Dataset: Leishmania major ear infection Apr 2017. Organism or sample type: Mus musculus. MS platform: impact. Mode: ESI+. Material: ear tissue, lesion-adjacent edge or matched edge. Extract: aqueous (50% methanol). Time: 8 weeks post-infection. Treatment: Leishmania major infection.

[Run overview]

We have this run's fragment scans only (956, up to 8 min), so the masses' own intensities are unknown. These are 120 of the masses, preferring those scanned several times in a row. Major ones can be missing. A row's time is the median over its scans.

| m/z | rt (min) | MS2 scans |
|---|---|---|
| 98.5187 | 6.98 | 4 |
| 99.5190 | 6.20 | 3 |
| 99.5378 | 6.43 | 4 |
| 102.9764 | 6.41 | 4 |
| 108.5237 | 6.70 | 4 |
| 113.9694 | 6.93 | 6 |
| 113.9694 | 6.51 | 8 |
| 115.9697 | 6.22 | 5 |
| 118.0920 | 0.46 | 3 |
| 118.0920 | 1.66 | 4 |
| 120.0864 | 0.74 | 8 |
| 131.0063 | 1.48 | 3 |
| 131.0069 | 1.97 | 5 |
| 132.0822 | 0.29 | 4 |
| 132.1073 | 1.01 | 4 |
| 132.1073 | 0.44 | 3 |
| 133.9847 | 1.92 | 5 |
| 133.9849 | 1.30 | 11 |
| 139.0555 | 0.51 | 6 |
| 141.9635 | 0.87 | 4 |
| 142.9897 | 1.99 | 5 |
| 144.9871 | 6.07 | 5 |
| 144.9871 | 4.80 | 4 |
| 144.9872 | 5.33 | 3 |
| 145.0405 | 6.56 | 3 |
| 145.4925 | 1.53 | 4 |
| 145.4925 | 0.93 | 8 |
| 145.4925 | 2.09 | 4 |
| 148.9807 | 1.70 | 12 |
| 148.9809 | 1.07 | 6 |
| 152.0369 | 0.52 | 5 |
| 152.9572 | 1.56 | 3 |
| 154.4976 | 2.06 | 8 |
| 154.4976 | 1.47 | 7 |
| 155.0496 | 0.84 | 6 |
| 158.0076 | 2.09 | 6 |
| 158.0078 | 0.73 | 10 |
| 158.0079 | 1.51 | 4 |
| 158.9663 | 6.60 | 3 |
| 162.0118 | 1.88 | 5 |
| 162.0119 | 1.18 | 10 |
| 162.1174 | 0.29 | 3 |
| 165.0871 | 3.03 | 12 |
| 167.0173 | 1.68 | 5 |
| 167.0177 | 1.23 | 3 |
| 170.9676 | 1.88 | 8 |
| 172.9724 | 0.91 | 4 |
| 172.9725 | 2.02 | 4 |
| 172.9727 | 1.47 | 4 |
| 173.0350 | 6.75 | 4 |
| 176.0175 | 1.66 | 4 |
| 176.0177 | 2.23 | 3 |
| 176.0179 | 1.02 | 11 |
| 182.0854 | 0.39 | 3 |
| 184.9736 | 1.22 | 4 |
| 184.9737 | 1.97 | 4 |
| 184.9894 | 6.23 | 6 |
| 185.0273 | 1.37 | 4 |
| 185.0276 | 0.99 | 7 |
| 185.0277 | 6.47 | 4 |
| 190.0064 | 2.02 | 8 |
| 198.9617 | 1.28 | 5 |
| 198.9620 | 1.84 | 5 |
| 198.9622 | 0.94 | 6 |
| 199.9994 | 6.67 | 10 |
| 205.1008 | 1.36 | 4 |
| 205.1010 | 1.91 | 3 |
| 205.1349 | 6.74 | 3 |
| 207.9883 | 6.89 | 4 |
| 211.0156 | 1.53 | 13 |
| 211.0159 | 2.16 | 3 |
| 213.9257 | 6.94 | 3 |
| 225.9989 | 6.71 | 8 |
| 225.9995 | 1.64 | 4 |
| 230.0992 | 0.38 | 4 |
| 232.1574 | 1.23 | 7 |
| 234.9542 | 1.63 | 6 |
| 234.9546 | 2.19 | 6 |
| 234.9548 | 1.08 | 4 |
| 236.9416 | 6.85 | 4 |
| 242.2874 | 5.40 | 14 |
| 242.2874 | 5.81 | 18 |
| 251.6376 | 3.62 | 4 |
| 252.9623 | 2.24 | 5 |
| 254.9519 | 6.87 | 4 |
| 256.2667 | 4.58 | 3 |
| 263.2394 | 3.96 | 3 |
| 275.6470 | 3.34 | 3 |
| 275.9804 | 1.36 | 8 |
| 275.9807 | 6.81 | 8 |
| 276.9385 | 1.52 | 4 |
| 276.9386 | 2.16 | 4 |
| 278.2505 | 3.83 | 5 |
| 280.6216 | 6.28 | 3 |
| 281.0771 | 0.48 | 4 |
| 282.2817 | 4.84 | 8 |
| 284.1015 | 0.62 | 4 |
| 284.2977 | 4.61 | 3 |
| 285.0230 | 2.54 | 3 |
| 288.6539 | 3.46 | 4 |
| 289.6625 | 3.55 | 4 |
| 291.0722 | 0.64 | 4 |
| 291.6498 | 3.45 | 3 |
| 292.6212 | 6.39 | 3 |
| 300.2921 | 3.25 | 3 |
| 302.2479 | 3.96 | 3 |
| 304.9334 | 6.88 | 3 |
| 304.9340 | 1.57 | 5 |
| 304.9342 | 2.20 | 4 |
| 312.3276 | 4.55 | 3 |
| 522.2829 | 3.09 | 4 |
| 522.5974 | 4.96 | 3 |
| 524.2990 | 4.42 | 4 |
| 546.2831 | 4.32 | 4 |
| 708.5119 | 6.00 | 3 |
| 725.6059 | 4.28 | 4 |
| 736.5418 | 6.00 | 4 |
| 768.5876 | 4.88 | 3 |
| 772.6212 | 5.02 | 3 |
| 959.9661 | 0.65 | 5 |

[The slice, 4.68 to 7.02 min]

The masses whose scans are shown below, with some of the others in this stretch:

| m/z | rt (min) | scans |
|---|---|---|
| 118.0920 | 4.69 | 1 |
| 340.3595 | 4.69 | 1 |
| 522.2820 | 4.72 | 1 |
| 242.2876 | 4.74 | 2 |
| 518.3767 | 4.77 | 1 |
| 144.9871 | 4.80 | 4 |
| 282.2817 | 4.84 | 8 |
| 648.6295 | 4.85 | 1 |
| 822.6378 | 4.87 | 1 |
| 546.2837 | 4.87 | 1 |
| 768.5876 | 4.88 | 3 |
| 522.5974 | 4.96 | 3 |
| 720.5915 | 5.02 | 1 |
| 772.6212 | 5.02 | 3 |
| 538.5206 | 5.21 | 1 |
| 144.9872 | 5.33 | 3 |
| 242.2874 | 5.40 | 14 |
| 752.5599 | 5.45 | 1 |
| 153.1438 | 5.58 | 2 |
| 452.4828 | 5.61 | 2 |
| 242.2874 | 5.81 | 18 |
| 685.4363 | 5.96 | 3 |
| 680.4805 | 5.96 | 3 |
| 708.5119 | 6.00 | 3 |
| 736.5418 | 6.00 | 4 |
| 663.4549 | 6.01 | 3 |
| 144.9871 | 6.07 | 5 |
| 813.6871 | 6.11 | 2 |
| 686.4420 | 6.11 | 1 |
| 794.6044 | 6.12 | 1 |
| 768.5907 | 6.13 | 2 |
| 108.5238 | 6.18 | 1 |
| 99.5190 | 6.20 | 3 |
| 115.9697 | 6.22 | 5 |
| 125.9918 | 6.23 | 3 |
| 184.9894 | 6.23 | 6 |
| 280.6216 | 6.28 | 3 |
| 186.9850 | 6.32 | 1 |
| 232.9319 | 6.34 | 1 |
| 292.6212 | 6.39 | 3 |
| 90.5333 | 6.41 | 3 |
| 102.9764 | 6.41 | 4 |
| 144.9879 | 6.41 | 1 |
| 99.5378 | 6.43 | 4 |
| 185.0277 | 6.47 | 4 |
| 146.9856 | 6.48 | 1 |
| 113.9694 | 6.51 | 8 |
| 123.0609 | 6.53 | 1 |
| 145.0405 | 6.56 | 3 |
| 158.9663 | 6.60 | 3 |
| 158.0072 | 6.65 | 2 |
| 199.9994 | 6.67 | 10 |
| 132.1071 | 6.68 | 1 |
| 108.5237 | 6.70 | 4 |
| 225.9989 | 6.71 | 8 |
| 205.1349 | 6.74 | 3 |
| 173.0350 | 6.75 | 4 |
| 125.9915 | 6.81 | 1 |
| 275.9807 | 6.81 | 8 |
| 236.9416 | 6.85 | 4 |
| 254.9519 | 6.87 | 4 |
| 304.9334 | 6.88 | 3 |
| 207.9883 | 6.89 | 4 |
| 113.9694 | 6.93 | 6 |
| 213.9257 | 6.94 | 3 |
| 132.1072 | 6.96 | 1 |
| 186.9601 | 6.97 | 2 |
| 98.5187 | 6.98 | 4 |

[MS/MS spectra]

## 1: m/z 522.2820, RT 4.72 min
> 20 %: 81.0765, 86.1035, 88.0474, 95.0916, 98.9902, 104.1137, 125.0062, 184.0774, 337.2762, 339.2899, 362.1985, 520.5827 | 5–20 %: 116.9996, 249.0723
Tentative composition C24H45NO9P+. Much of the strong signal is not assigned to this ion.

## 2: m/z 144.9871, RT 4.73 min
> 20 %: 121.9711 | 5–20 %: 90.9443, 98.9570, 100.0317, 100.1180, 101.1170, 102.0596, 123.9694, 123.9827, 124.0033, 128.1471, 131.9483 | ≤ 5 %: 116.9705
Reads as inorganic or metal-containing ion. (p = 0.80)

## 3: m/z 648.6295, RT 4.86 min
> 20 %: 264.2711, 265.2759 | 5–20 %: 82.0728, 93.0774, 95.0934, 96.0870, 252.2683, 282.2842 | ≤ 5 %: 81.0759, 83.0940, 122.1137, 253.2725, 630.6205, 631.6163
C42H82NO3+; most likely C42H81NO3 as [M+H]+. No structure assigned. (p = 0.86). Likely class: Sphingolipids. A better scan would help confirm this.
Peaks: m/z 630.6205 C42H80NO2+; m/z 264.2711 C18H34N+; m/z 252.2683 C17H34N+

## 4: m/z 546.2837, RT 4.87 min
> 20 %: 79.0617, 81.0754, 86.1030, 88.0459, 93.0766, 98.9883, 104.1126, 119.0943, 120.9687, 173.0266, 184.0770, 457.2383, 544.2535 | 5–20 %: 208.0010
Tentative composition C26H45NO9P+. A better scan would help confirm this.

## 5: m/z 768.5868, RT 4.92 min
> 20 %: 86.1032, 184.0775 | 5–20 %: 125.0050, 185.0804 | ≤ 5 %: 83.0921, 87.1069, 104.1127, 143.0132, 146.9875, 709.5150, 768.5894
The ion is C44H83NO7P+. (p = 0.96). Likely class: Glycerophospholipids.
Peaks: m/z 768.5894 precursor; m/z 184.0775 C12H10NO+

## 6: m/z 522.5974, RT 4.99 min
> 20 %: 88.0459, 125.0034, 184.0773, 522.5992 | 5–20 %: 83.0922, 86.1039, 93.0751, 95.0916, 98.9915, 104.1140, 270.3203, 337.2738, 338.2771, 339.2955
Tentative composition C36H76N+. Much of the strong signal is not assigned to this ion.

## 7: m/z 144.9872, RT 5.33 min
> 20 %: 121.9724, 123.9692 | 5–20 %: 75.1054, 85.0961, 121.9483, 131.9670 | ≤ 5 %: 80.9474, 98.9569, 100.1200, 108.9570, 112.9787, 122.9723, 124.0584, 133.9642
Reads as inorganic or metal-containing ion. (p = 0.80)

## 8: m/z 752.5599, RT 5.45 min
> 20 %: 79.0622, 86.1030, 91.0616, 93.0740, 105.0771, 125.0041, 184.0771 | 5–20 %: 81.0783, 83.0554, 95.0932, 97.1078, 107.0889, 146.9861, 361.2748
C43H79NO7P+; most likely C43H78NO7P as [M+H]+. No structure assigned.

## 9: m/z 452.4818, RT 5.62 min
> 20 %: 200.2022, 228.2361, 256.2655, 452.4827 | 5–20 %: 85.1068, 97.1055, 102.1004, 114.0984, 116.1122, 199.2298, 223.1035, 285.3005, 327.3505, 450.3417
Tentative composition C30H62NO+.

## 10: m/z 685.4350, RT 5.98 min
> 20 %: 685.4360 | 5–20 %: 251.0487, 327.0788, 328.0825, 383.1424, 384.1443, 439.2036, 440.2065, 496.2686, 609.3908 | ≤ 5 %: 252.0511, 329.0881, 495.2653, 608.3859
Tentative composition C42H63NaO4P+.

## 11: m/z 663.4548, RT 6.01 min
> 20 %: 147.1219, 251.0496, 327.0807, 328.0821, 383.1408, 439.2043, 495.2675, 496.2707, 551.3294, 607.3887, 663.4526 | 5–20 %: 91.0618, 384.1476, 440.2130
Formula C42H63O4P, ion [M+H]+. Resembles Tris(2,4-di-tert-butylphenyl)phosphate (CC(C)(C)c1ccc(OP(=O)(Oc2ccc(C(C)(C)C)cc2C(C)(C)C)Oc2ccc(C(C)(C)C)cc2C(C)(C)C)c(C(C)(C)C)c1) but not peak for peak; possibly an isomer. (Organic phosphoric acids and derivatives).
Peaks: m/z 663.4526 precursor; m/z 607.3887 C38H56O4P+; m/z 551.3294 C34H48O4P+; m/z 495.2675 C30H40O4P+; m/z 439.2043 C26H32O4P+; m/z 383.1408 C22H24O4P+

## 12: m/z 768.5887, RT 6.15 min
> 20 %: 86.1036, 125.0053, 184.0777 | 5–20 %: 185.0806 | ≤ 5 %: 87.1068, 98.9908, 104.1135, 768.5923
Likely the lipid PC O-36:4 (C44H82NO7P, [M+H]+). (p = 0.78).
Peaks: m/z 768.5923 precursor; m/z 184.0777 C12H10NO+

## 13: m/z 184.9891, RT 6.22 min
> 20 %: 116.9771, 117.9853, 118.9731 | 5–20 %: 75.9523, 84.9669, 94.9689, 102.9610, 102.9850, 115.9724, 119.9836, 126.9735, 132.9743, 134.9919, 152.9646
Reads as inorganic or metal-containing ion. (p = 0.80)

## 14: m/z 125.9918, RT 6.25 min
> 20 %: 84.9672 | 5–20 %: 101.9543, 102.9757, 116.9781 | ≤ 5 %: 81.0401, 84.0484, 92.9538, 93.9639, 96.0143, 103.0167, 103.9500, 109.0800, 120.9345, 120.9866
Reads as inorganic or metal-containing ion. (p = 0.80)

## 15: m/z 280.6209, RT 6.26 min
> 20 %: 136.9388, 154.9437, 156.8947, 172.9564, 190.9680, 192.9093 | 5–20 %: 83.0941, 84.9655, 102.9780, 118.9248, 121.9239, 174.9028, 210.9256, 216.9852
Reads as inorganic or metal-containing ion. A better scan would help confirm this. (p = 0.78)

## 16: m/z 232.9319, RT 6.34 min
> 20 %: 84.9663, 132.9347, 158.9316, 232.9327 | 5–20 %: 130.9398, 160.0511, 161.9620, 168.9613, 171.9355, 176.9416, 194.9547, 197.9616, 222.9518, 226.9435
Reads as inorganic or metal-containing ion. A better scan would help confirm this. (p = 0.78)

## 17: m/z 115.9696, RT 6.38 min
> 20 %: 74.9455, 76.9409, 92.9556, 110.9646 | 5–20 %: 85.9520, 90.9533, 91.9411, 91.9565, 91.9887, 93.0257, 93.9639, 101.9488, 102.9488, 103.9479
Reads as inorganic or metal-containing ion. (p = 0.80)

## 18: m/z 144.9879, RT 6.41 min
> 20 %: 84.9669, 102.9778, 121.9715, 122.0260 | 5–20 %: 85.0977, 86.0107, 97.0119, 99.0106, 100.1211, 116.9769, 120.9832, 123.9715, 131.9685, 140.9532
Reads as inorganic or metal-containing ion. (p = 0.80)

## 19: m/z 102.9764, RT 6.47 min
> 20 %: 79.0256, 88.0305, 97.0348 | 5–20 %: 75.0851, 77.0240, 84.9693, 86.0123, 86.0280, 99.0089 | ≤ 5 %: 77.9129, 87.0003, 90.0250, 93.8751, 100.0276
No annotation.

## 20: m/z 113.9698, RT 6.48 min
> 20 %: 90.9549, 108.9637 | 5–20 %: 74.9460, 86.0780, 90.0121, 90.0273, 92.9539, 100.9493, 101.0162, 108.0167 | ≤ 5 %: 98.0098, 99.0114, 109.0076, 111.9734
Reads as inorganic or metal-containing ion. A better scan would help confirm this. (p = 0.78)

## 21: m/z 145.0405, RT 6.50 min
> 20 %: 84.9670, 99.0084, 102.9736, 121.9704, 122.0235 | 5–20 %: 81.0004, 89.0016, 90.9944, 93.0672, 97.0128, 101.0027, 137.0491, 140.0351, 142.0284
Unknown.

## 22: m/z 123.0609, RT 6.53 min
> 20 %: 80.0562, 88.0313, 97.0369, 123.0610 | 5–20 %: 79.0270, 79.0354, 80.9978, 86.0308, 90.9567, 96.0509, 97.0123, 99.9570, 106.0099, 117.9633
Neutral losses: HCN to 96.0509, HNCO to 80.0562.

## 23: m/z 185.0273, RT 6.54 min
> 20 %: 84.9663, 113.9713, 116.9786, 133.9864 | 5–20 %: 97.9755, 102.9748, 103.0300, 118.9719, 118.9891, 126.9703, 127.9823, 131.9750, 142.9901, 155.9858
Reads as inorganic or metal-containing ion. A better scan would help confirm this. (p = 0.78)

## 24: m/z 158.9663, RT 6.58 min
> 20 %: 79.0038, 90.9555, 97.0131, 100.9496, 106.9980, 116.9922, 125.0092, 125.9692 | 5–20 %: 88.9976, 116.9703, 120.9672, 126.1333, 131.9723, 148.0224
Reads as salt cluster ion. A better scan would help confirm this. (p = 0.78)

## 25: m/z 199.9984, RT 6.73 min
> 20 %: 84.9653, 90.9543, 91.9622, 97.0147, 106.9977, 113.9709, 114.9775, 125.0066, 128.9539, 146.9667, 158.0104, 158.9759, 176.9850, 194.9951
Reads as inorganic or metal-containing ion. (p = 0.80)

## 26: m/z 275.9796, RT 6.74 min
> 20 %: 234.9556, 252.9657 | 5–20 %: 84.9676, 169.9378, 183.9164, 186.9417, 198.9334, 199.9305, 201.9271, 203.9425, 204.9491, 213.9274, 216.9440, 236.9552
Reads as inorganic or metal-containing ion. (p = 0.80)

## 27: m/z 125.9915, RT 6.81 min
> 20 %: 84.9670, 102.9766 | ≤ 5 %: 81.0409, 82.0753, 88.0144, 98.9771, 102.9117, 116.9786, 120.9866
Reads as inorganic or metal-containing ion. (p = 0.80)

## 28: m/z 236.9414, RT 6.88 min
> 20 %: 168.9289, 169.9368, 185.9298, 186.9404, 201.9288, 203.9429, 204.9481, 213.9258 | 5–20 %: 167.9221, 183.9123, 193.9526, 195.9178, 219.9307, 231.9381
Reads as inorganic or metal-containing ion. (p = 0.80)

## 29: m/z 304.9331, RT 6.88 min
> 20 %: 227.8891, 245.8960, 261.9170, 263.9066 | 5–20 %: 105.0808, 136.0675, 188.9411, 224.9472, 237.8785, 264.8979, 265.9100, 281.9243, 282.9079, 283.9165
Reads as inorganic or metal-containing ion. A better scan would help confirm this. (p = 0.78)

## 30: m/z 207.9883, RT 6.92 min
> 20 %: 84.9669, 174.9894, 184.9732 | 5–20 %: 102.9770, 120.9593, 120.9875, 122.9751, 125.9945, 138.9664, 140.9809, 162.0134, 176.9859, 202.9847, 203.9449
Reads as inorganic or metal-containing ion. (p = 0.80)

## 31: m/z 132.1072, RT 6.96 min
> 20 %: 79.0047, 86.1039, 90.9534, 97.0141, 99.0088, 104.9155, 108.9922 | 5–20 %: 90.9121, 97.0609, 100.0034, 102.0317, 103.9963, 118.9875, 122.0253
Unknown.

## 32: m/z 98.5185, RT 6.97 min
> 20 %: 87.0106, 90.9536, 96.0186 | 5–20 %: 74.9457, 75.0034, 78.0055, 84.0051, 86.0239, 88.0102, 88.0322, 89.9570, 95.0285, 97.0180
No confident match or formula.

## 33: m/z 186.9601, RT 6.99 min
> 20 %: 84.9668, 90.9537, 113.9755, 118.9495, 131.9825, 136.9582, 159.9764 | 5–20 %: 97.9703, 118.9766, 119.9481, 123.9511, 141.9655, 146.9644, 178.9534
Reads as inorganic or metal-containing ion. A better scan would help confirm this. (p = 0.78)

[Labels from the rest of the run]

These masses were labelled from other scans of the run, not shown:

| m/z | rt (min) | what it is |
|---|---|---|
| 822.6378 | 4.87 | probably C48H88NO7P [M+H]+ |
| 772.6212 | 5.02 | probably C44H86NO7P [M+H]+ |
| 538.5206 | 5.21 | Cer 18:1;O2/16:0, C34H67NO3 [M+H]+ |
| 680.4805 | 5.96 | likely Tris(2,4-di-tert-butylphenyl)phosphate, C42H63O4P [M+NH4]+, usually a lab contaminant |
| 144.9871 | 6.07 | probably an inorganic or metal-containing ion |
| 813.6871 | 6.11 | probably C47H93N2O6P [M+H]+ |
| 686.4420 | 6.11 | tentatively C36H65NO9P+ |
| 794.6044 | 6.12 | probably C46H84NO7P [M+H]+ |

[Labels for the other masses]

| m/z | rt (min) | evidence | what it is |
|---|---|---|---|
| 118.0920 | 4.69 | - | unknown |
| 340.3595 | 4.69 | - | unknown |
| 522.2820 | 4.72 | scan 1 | tentatively C24H45NO9P+ (the spectrum may be mixed) |
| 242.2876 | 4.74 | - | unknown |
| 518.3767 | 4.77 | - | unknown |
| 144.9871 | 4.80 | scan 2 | probably an inorganic or metal-containing ion |
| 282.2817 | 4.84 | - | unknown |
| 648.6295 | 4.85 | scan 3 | probably C42H81NO3 [M+H]+ |
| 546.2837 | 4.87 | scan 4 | tentatively C26H45NO9P+ |
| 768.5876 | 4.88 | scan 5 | C44H83NO7P+ |
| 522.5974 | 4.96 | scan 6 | tentatively C36H76N+ (the spectrum may be mixed) |
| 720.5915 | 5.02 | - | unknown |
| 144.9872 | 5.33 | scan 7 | probably an inorganic or metal-containing ion |
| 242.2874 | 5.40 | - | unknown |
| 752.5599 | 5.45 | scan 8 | probably C43H78NO7P [M+H]+ |
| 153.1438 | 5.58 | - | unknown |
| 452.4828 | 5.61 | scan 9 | tentatively C30H62NO+ |
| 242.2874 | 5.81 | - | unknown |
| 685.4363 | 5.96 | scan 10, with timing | probably [M+Na]+ of the molecule that gives 680.4805 (likely Tris(2,4-di-tert-butylphenyl)phosphate), usually a lab contaminant |
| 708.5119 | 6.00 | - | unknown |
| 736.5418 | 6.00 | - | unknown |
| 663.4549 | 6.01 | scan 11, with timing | probably [M+H]+ of the molecule that gives 680.4805 (likely Tris(2,4-di-tert-butylphenyl)phosphate), usually a lab contaminant |
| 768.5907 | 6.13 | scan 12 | likely PC O-36:4, C44H82NO7P [M+H]+ |
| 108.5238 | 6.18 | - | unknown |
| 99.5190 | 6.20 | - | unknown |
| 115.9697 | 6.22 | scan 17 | probably an inorganic or metal-containing ion |
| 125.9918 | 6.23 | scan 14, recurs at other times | probably an inorganic or metal-containing ion (perhaps background, or a peak's tail) |
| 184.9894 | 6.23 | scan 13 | probably an inorganic or metal-containing ion |
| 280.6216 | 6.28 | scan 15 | probably an inorganic or metal-containing ion |
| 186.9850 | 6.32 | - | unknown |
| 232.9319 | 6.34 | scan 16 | probably an inorganic or metal-containing ion |
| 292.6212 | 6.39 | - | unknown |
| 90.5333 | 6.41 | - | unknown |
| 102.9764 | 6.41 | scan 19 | unknown |
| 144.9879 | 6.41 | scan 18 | probably an inorganic or metal-containing ion |
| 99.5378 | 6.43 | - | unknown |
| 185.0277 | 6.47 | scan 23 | probably an inorganic or metal-containing ion |
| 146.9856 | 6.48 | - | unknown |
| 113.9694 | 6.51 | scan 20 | probably an inorganic or metal-containing ion |
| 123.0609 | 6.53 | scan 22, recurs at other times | unknown (perhaps background, or a peak's tail) |
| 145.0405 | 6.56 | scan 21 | unknown |
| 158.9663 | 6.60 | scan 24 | probably a salt cluster ion |
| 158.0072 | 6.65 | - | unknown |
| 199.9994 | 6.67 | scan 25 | probably an inorganic or metal-containing ion |
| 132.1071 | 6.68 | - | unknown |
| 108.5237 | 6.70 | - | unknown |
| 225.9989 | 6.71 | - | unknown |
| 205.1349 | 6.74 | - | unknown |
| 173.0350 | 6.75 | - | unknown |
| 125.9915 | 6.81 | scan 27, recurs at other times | probably an inorganic or metal-containing ion (perhaps background, or a peak's tail) |
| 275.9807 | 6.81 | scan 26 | probably an inorganic or metal-containing ion |
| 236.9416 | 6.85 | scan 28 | probably an inorganic or metal-containing ion |
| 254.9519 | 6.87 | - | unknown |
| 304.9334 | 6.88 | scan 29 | probably an inorganic or metal-containing ion |
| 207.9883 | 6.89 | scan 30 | probably an inorganic or metal-containing ion |
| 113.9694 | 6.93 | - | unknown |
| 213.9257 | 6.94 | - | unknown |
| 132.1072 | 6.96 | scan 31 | unknown |
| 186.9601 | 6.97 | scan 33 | probably an inorganic or metal-containing ion |
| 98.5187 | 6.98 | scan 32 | unknown |

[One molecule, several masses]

- At 5.96 min, 3 masses probably come from one molecule, likely Tris(2,4-di-tert-butylphenyl)phosphate (C42H63O4P), usually a lab contaminant: 680.4805 [M+NH4]+, 663.4549 [M+H]+ and 685.4363 [M+Na]+.